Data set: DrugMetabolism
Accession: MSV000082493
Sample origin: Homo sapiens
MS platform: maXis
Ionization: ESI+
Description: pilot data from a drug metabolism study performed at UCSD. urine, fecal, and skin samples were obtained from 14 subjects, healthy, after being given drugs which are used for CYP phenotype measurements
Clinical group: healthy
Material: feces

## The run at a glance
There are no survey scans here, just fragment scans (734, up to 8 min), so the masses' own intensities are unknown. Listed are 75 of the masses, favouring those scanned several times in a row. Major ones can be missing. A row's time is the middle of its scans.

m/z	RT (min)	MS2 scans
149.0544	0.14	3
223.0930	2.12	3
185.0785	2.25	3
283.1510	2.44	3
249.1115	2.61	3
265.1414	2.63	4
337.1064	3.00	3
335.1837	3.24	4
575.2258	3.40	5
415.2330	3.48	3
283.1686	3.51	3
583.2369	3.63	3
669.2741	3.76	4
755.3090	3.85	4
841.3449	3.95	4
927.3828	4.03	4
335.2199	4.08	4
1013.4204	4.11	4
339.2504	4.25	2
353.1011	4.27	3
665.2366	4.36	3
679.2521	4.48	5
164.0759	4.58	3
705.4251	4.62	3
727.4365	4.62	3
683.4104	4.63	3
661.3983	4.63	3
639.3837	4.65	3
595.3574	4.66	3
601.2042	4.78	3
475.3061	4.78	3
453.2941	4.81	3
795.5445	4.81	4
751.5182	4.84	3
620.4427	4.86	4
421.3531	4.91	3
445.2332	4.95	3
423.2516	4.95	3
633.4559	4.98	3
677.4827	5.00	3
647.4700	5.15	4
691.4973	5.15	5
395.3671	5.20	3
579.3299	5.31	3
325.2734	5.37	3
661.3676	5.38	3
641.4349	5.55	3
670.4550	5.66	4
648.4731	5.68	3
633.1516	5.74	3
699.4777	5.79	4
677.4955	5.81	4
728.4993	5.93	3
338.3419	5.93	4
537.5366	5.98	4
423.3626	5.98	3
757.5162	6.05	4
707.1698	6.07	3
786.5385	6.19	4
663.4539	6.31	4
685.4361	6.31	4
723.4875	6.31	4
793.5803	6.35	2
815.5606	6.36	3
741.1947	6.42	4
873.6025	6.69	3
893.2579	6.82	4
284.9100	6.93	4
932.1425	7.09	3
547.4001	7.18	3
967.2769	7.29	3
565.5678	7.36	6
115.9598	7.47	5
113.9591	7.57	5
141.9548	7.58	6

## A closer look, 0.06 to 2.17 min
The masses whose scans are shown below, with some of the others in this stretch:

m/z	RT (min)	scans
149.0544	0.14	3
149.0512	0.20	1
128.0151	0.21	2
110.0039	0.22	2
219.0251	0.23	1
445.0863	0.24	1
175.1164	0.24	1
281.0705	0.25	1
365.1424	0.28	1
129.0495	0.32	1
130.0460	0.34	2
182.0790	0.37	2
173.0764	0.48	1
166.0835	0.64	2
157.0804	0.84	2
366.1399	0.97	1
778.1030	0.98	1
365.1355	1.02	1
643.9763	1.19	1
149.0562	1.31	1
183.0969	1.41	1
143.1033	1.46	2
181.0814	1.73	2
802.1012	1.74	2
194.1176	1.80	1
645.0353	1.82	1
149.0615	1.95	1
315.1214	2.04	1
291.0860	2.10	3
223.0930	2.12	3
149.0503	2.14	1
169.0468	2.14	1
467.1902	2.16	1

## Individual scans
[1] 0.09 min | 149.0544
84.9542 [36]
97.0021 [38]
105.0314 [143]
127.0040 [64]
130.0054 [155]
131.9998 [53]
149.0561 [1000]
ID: Best ion formula, uncertain: C4H9N2O4+. A better scan would help confirm this.

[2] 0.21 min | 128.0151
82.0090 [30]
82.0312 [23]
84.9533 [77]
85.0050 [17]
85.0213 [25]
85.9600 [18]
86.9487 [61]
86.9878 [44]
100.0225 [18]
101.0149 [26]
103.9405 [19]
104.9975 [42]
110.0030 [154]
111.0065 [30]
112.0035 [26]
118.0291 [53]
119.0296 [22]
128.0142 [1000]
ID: Precursor loses H2O to 110.0030, CH2O2 to 82.0090. No formula scored well. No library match.

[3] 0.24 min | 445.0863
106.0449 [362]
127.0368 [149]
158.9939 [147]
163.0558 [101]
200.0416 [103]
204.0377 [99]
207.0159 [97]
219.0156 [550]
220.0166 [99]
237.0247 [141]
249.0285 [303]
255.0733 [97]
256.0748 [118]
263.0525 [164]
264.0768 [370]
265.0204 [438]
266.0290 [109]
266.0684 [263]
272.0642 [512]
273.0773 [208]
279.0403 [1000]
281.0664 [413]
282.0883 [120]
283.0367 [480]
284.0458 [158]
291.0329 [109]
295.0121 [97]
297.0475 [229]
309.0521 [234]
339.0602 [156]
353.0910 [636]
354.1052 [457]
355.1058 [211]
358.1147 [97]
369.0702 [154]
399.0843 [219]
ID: Likely metal adduct ion. Estimated probability 0.86.

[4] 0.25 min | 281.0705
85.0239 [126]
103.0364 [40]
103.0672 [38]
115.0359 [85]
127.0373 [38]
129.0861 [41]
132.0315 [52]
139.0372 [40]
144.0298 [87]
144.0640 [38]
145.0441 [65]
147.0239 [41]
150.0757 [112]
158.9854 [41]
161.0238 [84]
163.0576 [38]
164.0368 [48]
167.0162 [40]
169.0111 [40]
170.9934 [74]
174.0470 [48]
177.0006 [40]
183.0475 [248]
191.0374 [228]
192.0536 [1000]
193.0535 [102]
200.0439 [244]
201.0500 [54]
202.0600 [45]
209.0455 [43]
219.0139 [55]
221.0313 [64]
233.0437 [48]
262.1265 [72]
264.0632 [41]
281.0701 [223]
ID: Likely calcium adduct ion: CaC12H17O5+. Estimated probability 0.55.

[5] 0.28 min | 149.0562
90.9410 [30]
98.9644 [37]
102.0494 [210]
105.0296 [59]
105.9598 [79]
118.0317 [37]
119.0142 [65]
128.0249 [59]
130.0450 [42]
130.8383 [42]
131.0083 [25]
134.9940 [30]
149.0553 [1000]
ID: Best ion formula, uncertain: C7H10NaO2+. A better scan would help confirm this.

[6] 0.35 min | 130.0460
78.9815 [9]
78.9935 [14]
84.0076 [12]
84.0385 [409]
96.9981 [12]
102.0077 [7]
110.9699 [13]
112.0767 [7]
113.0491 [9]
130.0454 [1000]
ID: The ion is C3H9NNaO3+. A better scan would help confirm this.

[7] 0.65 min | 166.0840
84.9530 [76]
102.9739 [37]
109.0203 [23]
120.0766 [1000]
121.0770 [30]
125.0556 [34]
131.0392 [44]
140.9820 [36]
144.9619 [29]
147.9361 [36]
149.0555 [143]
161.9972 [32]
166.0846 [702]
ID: Tentative formulas, best first: C7H13NNaO2+, score 0.09. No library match.

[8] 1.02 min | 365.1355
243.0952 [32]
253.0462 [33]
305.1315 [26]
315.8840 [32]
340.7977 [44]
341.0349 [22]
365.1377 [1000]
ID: Best ion formula, uncertain: C20H22NaO5+. Another ion of the same compound would help confirm this.

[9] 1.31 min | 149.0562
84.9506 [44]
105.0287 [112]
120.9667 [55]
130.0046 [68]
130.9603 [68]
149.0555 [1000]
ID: Best ion formula, uncertain: C7H10NaO2+. A better scan would help confirm this.

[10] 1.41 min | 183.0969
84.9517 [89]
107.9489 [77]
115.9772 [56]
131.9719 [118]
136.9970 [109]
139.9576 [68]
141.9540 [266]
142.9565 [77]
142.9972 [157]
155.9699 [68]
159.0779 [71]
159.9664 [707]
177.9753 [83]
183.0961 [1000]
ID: Likely inorganic or metal-containing ion. A better scan would help confirm this. Estimated probability 0.76.

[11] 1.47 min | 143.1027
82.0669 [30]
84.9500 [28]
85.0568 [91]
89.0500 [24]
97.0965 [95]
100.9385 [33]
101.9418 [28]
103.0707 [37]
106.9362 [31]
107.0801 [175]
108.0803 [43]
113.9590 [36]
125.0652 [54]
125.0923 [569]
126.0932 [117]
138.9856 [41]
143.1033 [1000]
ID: Best ion formula, uncertain: C6H16NaO2+. Another ion of the same compound would help confirm this. Estimated probability 0.73.
Assigned peaks:
- 143.1033 C6H16NaO2+ precursor
- 125.0923 C6H14NaO+ loss of H2O

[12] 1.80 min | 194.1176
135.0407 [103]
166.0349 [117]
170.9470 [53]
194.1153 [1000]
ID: Best ion formula, uncertain: C11H16NO2+.

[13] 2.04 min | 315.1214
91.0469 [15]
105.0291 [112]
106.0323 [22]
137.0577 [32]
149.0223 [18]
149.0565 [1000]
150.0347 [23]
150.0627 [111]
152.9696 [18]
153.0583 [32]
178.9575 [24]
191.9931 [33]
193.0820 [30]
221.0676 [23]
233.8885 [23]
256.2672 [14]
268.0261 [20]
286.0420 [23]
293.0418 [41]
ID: Best ion formula, uncertain: C18H19O5+. A better scan would help confirm this. Some main peaks are unassigned, so the spectrum may be mixed.

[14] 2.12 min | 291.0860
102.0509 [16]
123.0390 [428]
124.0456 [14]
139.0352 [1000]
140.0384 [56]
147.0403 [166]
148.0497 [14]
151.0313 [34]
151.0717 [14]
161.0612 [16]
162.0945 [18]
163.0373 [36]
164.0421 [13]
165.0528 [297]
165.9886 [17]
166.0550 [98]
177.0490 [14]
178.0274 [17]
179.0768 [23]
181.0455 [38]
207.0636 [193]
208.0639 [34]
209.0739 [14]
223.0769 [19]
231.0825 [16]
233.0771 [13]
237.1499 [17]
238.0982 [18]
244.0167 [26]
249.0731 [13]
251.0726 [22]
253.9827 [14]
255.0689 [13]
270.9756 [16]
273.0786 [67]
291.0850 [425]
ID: The ion is C15H15O6+. A better scan would help confirm this. Some main peaks are unassigned, so the spectrum may be mixed.

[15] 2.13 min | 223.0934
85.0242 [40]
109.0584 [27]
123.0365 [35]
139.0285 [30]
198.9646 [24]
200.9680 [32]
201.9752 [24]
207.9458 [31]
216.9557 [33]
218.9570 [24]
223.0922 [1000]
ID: Best ion formula, uncertain: C10H16NaO4+. A better scan would help confirm this.

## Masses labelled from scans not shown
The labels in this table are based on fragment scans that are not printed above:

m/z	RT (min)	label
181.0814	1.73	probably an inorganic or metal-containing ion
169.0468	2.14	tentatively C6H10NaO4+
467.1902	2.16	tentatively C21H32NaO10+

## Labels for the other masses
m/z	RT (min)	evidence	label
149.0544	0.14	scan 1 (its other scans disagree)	tentatively C4H9N2O4+
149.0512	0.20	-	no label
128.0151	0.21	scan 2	no label
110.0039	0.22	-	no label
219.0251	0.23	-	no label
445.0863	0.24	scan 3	probably a metal adduct ion
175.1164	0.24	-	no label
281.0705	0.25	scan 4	probably a calcium adduct ion
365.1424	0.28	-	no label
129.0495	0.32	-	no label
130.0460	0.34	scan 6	probably C3H9NNaO3+
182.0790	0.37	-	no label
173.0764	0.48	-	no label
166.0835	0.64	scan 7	no label
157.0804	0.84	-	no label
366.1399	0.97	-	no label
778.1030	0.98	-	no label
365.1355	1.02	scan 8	tentatively C20H22NaO5+
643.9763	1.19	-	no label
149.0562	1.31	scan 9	tentatively C7H10NaO2+
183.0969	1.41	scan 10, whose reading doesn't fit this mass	no label
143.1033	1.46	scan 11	tentatively C6H16NaO2+
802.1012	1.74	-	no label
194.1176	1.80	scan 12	tentatively C11H16NO2+
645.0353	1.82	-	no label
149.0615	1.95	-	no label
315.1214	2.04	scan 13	tentatively C18H19O5+ (the spectrum may be mixed)
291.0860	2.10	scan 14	probably C15H15O6+ (the spectrum may be mixed)
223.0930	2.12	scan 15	tentatively C10H16NaO4+
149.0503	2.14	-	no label